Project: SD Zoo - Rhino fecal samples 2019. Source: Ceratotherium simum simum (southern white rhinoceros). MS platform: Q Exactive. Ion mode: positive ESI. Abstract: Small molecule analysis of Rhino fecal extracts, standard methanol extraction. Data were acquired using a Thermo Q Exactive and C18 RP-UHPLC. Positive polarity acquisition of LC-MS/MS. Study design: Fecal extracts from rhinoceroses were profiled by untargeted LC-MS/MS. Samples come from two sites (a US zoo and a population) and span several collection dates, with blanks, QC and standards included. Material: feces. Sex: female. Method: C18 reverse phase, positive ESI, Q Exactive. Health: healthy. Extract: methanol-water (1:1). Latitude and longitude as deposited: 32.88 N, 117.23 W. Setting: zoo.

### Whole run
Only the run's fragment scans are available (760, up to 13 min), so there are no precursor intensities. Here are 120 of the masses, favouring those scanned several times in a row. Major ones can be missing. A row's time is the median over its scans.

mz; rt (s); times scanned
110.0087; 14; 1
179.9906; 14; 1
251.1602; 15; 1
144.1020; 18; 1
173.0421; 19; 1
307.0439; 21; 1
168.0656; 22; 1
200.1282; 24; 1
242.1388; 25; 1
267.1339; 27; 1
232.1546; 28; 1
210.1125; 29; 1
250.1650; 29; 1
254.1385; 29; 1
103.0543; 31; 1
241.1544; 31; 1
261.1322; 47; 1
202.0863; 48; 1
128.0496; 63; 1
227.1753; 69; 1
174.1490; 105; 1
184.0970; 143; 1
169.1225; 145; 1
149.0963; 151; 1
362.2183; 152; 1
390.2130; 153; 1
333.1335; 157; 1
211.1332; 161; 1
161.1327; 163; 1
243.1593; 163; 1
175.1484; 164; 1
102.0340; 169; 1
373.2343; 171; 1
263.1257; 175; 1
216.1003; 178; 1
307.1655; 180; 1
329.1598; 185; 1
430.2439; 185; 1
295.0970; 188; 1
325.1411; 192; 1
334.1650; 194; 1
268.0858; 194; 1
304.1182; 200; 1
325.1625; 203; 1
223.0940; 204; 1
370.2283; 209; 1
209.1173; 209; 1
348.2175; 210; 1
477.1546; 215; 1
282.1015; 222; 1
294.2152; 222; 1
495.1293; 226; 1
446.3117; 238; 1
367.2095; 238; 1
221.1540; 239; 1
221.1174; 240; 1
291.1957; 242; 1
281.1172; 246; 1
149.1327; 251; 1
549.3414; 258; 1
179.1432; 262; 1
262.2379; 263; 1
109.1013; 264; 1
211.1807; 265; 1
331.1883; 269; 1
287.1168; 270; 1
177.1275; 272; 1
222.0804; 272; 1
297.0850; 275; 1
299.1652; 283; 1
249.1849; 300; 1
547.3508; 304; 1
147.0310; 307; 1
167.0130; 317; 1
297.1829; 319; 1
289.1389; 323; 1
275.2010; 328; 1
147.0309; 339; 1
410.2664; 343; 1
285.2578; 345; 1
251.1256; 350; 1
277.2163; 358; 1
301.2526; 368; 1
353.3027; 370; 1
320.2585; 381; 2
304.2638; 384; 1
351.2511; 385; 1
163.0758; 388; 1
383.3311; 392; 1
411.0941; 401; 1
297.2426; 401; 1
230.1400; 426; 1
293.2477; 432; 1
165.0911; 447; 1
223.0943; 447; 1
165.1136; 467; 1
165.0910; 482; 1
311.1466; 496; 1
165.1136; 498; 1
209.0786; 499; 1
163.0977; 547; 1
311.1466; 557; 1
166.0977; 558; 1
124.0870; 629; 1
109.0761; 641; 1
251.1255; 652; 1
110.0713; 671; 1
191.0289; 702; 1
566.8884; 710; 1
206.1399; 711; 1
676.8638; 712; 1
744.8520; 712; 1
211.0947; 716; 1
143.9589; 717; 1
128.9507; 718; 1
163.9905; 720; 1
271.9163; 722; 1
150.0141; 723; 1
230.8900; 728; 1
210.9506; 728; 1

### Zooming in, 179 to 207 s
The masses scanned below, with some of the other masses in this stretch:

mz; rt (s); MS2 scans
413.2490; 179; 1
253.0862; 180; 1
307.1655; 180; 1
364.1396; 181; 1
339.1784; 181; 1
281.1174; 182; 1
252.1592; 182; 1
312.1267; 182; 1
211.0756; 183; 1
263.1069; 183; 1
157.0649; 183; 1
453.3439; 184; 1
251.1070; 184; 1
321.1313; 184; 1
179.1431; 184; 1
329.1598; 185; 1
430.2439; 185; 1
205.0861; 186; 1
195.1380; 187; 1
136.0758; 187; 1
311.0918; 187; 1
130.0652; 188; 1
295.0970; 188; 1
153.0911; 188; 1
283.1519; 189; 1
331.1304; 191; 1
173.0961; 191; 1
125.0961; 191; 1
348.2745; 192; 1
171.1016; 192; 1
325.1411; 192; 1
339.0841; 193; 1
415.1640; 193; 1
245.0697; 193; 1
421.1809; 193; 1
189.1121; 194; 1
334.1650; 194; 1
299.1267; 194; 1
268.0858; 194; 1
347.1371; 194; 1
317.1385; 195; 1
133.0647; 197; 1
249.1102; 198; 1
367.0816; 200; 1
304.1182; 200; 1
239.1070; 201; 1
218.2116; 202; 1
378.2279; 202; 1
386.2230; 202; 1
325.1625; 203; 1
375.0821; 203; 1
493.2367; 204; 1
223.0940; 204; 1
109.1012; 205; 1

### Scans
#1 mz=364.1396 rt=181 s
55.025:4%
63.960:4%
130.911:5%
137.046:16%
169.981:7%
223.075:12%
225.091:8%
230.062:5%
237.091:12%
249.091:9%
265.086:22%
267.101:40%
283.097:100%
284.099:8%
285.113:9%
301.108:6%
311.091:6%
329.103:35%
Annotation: C18H22NO7+; most likely C18H18O7 as [M+NH4]+. No structure assigned. (p = 0.95).
Ranked candidates for C18H18O7 [M+NH4]+:
  Inumakilactone B, C=CC1OC(=O)C=C2C3(C)C4OC4C(O)C4(C)C(=O)OC(C43)C3OC213 0.13
  Icacenone, O=C1CC2C(CC3OC(=O)C4C3C23COC4(O)C(O)C3)c2occc21 0.04
  O=C(O)CCCC1=C(CCCC(=O)O)C(=O)c2c(O)cccc2C1=O 0.03
  none of these 0.80
Peak formulas, by exact mass:
  m/z 223.075 C15H11O2+
  m/z 225.091 C15H13O2+
  m/z 237.091 C16H13O2+
  m/z 249.091 C17H13O2+
  m/z 265.086 C17H13O3+
  m/z 267.101 C17H15O3+
  m/z 283.097 C17H15O4+
  m/z 285.113 C17H17O4+ (loss of CH5NO3)
  m/z 301.108 C17H17O5+ (loss of CH5NO2)
  m/z 311.091 C18H15O5+ (loss of 2 H2O + NH3)

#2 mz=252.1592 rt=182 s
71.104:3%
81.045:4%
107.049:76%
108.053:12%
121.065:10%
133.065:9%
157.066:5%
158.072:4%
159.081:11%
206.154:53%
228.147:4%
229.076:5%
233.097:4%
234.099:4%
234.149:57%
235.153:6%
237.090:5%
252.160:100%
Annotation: C14H22NO3+; most likely C14H21NO3 as [M+H]+. No structure assigned. (p = 0.81).
Ranked candidates for C14H21NO3 [M+H]+:
  CC(C)CC(NCCc1ccc(O)cc1)C(=O)O 0.06
  3-(4-hydroxyphenyl)-2-(3-methylbutylamino)propanoic acid, CC(C)CCNC(Cc1ccc(O)cc1)C(=O)O 0.04
  none of these 0.90
Peak formulas, by exact mass:
  m/z 107.049 C7H7O+
  m/z 121.065 C8H9O+
  m/z 133.065 C9H9O+
  m/z 157.066 C11H9O+
  m/z 159.081 C11H11O+
  m/z 206.154 C13H20NO+ (loss of CH2O2)
  m/z 234.149 C14H20NO2+ (loss of H2O)
  m/z 252.160 C14H22NO3+ precursor

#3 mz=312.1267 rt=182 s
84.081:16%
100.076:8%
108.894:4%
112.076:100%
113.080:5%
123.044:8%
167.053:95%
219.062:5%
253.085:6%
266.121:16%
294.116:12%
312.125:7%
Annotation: Composition C15H22NO4S+; not identified further. (p = 0.96).
Peak formulas, by exact mass:
  m/z 84.081 C5H10N+
  m/z 100.076 C5H10NO+
  m/z 112.076 C6H10NO+
  m/z 123.044 C7H7O2+
  m/z 167.053 C9H11OS+
  m/z 266.121 C14H20NO2S+ (loss of CH2O2)
  m/z 294.116 C15H20NO3S+ (loss of H2O)
  m/z 312.125 C15H22NO4S+ precursor

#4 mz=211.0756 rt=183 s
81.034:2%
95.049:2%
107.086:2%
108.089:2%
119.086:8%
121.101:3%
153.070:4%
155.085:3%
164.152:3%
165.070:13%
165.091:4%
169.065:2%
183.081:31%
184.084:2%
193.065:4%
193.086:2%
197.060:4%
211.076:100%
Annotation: Composition C14H11O2+; not identified further. (p = 1.00).
Peak formulas, by exact mass:
  m/z 81.034 C5H5O+
  m/z 95.049 C6H7O+
  m/z 153.070 C12H9+ (loss of C2H2O2)
  m/z 155.085 C12H11+ (loss of C2O2)
  m/z 165.070 C13H9+ (loss of CH2O2)
  m/z 169.065 C12H9O+ (loss of C2H2O)
  m/z 183.081 C13H11O+ (loss of CO)
  m/z 193.065 C14H9O+ (loss of H2O)
  m/z 197.060 C13H9O2+ (loss of CH2)
  m/z 211.076 C14H11O2+ precursor

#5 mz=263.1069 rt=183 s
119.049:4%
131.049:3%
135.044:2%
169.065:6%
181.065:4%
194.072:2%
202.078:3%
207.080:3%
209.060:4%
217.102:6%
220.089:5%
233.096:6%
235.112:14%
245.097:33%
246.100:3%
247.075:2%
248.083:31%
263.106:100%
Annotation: Composition C18H15O2+; not identified further. (p = 1.00).
Peak formulas, by exact mass:
  m/z 119.049 C8H7O+
  m/z 131.049 C9H7O+
  m/z 135.044 C8H7O2+
  m/z 169.065 C12H9O+ (loss of C6H6O)
  m/z 181.065 C13H9O+ (loss of C5H6O)
  m/z 207.080 C15H11O+ (loss of C3H4O)
  m/z 209.060 C14H9O2+ (loss of C4H6)
  m/z 217.102 C17H13+ (loss of CH2O2)
  m/z 220.089 C16H12O+•
  m/z 233.096 C17H13O+ (loss of CH2O)
  m/z 235.112 C17H15O+ (loss of CO)
  m/z 245.097 C18H13O+ (loss of H2O)
  m/z 247.075 C17H11O2+ (loss of CH4)
  m/z 248.083 C17H12O2+•
  m/z 263.106 C18H15O2+ precursor

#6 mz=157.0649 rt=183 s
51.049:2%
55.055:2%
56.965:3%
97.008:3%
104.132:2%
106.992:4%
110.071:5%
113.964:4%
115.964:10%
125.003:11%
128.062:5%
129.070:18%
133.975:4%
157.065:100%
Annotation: Ion formula probably C11H9O+.

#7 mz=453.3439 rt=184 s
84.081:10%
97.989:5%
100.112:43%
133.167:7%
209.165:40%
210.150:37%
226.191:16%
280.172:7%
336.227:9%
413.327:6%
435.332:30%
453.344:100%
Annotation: Composition C24H45N4O4+; not identified further. (p = 1.00). Class: Lactams.
Peak formulas, by exact mass:
  m/z 84.081 C5H10N+
  m/z 100.112 C6H14N+
  m/z 209.165 C12H21N2O+
  m/z 210.150 C12H20NO2+
  m/z 226.191 C12H24N3O+
  m/z 435.332 C24H43N4O3+ (loss of H2O)
  m/z 453.344 C24H45N4O4+ precursor

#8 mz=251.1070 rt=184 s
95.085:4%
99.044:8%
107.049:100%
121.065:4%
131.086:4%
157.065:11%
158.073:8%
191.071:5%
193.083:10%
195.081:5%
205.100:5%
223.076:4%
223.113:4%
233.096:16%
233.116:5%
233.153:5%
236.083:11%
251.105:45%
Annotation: Composition C17H15O2+; not identified further. (p = 0.99).
Peak formulas, by exact mass:
  m/z 99.044 C5H7O2+
  m/z 107.049 C7H7O+
  m/z 157.065 C11H9O+ (loss of C6H6O)
  m/z 195.081 C14H11O+ (loss of C3H4O)
  m/z 223.076 C15H11O2+ (loss of C2H4)
  m/z 233.096 C17H13O+ (loss of H2O)
  m/z 236.083 C16H12O2+•
  m/z 251.105 C17H15O2+ precursor

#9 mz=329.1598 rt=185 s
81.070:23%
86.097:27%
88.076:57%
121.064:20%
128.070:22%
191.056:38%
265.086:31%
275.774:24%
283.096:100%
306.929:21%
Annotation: Low-mass fragments fit 128.070 C6H10NO2+, 88.076 C4H10NO+, 86.097 C5H12N+, 81.070 C6H9+.

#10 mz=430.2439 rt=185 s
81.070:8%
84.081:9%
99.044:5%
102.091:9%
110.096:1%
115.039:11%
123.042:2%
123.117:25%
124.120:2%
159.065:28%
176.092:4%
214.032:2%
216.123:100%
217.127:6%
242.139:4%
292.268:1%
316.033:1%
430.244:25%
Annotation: Composition C21H36NO8+; not identified further. (p = 0.99). Class: Carboxylic acids and derivatives.
Peak formulas, by exact mass:
  m/z 81.070 C6H9+
  m/z 84.081 C5H10N+
  m/z 99.044 C5H7O2+
  m/z 102.091 C5H12NO+
  m/z 115.039 C5H7O3+
  m/z 123.117 C9H15+
  m/z 159.065 C7H11O4+
  m/z 176.092 C7H14NO4+
  m/z 216.123 C10H18NO4+
  m/z 430.244 C21H36NO8+ precursor

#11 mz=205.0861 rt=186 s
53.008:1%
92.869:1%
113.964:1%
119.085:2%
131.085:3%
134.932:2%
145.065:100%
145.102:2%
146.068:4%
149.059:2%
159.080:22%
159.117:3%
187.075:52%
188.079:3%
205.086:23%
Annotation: Composition C12H13O3+; not identified further. (p = 1.00).
Peak formulas, by exact mass:
  m/z 145.065 C10H9O+ (loss of C2H4O2)
  m/z 159.080 C11H11O+ (loss of CH2O2)
  m/z 187.075 C12H11O2+ (loss of H2O)
  m/z 205.086 C12H13O3+ precursor

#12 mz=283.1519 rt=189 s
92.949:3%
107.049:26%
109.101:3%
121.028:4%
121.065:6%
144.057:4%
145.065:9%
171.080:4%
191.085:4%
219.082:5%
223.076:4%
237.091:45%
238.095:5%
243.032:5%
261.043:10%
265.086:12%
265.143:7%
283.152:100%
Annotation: Low-mass fragments fit 121.065 C8H9O+, 109.101 C8H13+.

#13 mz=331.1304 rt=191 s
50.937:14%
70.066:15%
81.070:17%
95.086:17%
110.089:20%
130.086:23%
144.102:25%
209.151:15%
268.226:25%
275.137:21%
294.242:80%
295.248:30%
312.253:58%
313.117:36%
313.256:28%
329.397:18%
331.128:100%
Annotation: Low-mass fragments fit 144.102 C7H14NO2+, 130.086 C6H12NO2+, 95.086 C7H11+, 81.070 C6H9+.

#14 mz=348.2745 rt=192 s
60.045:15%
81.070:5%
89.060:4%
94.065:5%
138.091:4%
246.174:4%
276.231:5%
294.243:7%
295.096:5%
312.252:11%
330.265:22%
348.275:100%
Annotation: C18H38NO5+; most likely C18H37NO5 as [M+H]+. No structure assigned. (p = 0.95).
Peak formulas, by exact mass:
  m/z 60.045 C2H6NO+
  m/z 81.070 C6H9+
  m/z 94.065 C6H8N+
  m/z 138.091 C8H12NO+
  m/z 294.243 C18H32NO2+ (loss of 3 H2O)
  m/z 330.265 C18H36NO4+ (loss of H2O)
  m/z 348.275 C18H38NO5+ precursor

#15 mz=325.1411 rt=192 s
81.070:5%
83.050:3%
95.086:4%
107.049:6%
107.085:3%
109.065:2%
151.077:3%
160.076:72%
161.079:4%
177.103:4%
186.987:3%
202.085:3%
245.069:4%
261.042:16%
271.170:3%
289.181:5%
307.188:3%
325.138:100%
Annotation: Low-mass fragments fit 107.049 C7H7O+, 95.086 C7H11+, 81.070 C6H9+.

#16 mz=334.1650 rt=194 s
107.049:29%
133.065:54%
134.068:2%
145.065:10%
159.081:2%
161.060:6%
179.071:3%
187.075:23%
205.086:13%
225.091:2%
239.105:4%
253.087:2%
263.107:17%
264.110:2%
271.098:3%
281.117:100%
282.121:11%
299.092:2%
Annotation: C18H24NO5+; most likely C18H20O5 as [M+NH4]+. No structure assigned. (p = 0.98).
Peak formulas, by exact mass:
  m/z 107.049 C7H7O+
  m/z 133.065 C9H9O+
  m/z 145.065 C10H9O+
  m/z 161.060 C10H9O2+
  m/z 187.075 C12H11O2+
  m/z 205.086 C12H13O3+
  m/z 263.107 C18H15O2+
  m/z 281.117 C18H17O3+ (loss of 2 H2O + NH3)

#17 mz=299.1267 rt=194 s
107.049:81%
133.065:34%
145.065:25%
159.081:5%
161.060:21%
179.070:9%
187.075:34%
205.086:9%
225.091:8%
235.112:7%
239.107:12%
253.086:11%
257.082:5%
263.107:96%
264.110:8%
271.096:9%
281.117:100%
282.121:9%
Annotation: Tentatively Enterolactone, O=C1OCC(Cc2cccc(O)c2)C1Cc1cccc(O)c1 or a related isomer (C18H18O4, [M+H]+). (p = 0.69). Class: Furanoid lignans.
Ranked candidates for C18H18O4 [M+H]+:
  Enterolactone, O=C1OCC(Cc2cccc(O)c2)C1Cc1cccc(O)c1 0.46
  4,5-bis[(3-hydroxyphenyl)methyl]oxolan-3-one, O=C1COC(Cc2cccc(O)c2)C1Cc1cccc(O)c1 0.04
  none of these 0.50
Peak formulas, by exact mass:
  m/z 107.049 C7H7O+
  m/z 133.065 C9H9O+
  m/z 145.065 C10H9O+
  m/z 159.081 C11H11O+
  m/z 161.060 C10H9O2+
  m/z 179.070 C10H11O3+
  m/z 187.075 C12H11O2+
  m/z 205.086 C12H13O3+ (loss of C6H6O)
  m/z 225.091 C15H13O2+ (loss of C3H6O2)
  m/z 235.112 C17H15O+ (loss of CH2O2 + H2O)
  m/z 239.107 C16H15O2+ (loss of C2H4O2)
  m/z 253.086 C16H13O3+ (loss of C2H6O)
  m/z 263.107 C18H15O2+ (loss of 2 H2O)
  m/z 271.096 C16H15O4+ (loss of C2H4)
  m/z 281.117 C18H17O3+ (loss of H2O)

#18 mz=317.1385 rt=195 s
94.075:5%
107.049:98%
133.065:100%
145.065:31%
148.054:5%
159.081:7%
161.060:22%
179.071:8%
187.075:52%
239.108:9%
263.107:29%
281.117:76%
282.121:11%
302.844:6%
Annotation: Comes out with scan 16, and together they fit one molecule, C18H20O5, as [M+NH4]+ there and [M+H]+ here. That would make the ion C18H21O5+.
Peak formulas, by exact mass:
  m/z 107.049 C7H7O+
  m/z 133.065 C9H9O+
  m/z 145.065 C10H9O+
  m/z 159.081 C11H11O+
  m/z 161.060 C10H9O2+
  m/z 179.071 C10H11O3+
  m/z 187.075 C12H11O2+
  m/z 239.108 C16H15O2+ (loss of C2H6O3)
  m/z 263.107 C18H15O2+ (loss of 3 H2O)
  m/z 281.117 C18H17O3+ (loss of 2 H2O)

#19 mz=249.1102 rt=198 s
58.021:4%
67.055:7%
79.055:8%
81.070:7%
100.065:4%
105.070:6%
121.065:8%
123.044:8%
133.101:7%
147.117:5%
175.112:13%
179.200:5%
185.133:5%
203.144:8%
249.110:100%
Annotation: Ion formula probably C12H18NaO4+. Another ion of the same compound would help confirm this. (p = 0.77).
Peak formulas, by exact mass:
  m/z 67.055 C5H7+
  m/z 79.055 C6H7+
  m/z 81.070 C6H9+
  m/z 105.070 C8H9+
  m/z 121.065 C8H9O+
  m/z 123.044 C7H7O2+
  m/z 133.101 C10H13+
  m/z 147.117 C11H15+
  m/z 175.112 C12H15O+
  m/z 249.110 C12H18NaO4+ precursor

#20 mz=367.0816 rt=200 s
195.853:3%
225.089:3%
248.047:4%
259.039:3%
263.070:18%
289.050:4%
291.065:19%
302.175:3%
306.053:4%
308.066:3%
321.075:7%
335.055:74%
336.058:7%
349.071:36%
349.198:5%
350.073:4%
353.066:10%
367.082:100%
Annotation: Composition C20H15O7+; not identified further. (p = 1.00).
Peak formulas, by exact mass:
  m/z 263.070 C17H11O3+
  m/z 291.065 C18H11O4+ (loss of C2H4O3)
  m/z 321.075 C19H13O5+ (loss of CH2O2)
  m/z 335.055 C19H11O6+ (loss of CH4O)
  m/z 349.071 C20H13O6+ (loss of H2O)
  m/z 353.066 C19H13O7+ (loss of CH2)
  m/z 367.082 C20H15O7+ precursor

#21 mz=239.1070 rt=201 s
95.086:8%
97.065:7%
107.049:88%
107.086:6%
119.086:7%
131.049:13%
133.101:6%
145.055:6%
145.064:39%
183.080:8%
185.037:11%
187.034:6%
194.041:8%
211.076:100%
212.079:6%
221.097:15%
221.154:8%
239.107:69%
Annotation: Composition C16H15O2+; not identified further. (p = 1.00).
Peak formulas, by exact mass:
  m/z 97.065 C6H9O+
  m/z 107.049 C7H7O+
  m/z 107.086 C8H11+
  m/z 119.086 C9H11+
  m/z 131.049 C9H7O+
  m/z 145.064 C10H9O+ (loss of C6H6O)
  m/z 183.080 C13H11O+ (loss of C3H4O)
  m/z 211.076 C14H11O2+ (loss of C2H4)
  m/z 221.097 C16H13O+ (loss of H2O)
  m/z 239.107 C16H15O2+ precursor

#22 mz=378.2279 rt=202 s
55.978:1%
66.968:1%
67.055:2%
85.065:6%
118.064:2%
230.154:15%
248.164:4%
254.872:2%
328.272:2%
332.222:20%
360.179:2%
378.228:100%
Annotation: Composition C21H32NO5+; not identified further. (p = 0.99).
Peak formulas, by exact mass:
  m/z 67.055 C5H7+
  m/z 85.065 C5H9O+
  m/z 118.064 C8H8N+
  m/z 230.154 C15H20NO+
  m/z 248.164 C15H22NO2+
  m/z 332.222 C20H30NO3+ (loss of CH2O2)
  m/z 378.228 C21H32NO5+ precursor

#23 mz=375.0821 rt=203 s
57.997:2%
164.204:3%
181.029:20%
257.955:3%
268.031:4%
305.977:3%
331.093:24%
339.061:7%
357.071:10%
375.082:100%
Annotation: Precursor loses H2O to 357.071, 2 H2O to 339.061, CO2 to 331.093.

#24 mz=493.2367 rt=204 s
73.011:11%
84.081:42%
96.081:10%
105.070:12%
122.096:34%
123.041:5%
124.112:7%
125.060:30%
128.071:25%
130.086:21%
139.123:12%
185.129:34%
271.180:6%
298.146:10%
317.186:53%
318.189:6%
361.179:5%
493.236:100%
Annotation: Low-mass fragments fit 139.123 C8H15N2+, 130.086 C6H12NO2+, 128.071 C6H10NO2+, 125.060 C7H9O2+, 124.112 C8H14N+, 122.096 C8H12N+, 105.070 C8H9+, 96.081 C6H10N+, 84.081 C5H10N+. Candidate ion formulas, none certain: C25H37N2O6S+, score 0.18.

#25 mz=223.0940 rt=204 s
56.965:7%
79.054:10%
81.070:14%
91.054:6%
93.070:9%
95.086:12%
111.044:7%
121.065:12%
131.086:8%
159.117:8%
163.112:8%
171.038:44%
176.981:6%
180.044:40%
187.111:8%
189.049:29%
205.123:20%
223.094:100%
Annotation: Ion formula probably C10H16NaO4+.

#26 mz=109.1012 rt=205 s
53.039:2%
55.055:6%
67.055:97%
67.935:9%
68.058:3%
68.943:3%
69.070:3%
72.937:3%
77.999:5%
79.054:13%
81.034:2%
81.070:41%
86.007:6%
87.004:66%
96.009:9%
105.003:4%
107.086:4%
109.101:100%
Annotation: Composition C8H13+; not identified further. (p = 1.00).
Peak formulas, by exact mass:
  m/z 55.055 C4H7+ (loss of C4H6)
  m/z 67.055 C5H7+ (loss of C3H6)
  m/z 79.054 C6H7+ (loss of C2H6)
  m/z 81.070 C6H9+ (loss of C2H4)
  m/z 109.101 C8H13+ precursor

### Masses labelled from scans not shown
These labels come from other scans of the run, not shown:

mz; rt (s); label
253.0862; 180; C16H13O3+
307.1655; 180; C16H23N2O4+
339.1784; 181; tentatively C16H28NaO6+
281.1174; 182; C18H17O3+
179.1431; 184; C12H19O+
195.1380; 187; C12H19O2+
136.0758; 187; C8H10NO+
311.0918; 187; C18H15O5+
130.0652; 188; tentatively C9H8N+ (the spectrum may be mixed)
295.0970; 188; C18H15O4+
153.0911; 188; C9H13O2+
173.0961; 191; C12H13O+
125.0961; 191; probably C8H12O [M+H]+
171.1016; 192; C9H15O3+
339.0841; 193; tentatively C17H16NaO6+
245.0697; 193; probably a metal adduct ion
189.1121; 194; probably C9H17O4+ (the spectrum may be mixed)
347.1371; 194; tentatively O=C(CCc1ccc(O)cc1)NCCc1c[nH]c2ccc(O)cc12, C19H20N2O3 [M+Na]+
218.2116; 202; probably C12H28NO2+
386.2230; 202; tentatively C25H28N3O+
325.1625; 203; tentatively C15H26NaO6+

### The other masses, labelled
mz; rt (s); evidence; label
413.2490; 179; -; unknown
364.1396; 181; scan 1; probably C18H18O7 [M+NH4]+
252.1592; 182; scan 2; probably C14H21NO3 [M+H]+
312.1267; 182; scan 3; C15H22NO4S+
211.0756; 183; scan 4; C14H11O2+
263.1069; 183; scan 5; C18H15O2+
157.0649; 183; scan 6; tentatively C11H9O+
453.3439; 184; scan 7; C24H45N4O4+
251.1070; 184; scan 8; C17H15O2+
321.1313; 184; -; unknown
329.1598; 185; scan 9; unknown
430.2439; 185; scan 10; C21H36NO8+
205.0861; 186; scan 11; C12H13O3+
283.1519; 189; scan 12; unknown
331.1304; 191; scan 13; unknown
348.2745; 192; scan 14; probably C18H37NO5 [M+H]+
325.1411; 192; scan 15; unknown
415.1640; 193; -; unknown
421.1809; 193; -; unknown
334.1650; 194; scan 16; probably C18H20O5 [M+NH4]+
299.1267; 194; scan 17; tentatively Enterolactone or an isomer, C18H18O4 [M+H]+
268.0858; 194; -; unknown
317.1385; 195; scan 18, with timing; probably [M+H]+ of the molecule that gives 334.1650 (C18H20O5)
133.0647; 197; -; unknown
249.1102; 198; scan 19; tentatively C12H18NaO4+
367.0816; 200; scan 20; C20H15O7+
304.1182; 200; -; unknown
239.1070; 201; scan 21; C16H15O2+
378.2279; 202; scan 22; C21H32NO5+
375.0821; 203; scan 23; unknown
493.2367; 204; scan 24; unknown
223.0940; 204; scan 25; tentatively C10H16NaO4+
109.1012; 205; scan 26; C8H13+

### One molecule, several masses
- At 194 s, 2 masses probably come from one molecule, C18H20O5: 334.1650 [M+NH4]+ and 317.1385 [M+H]+.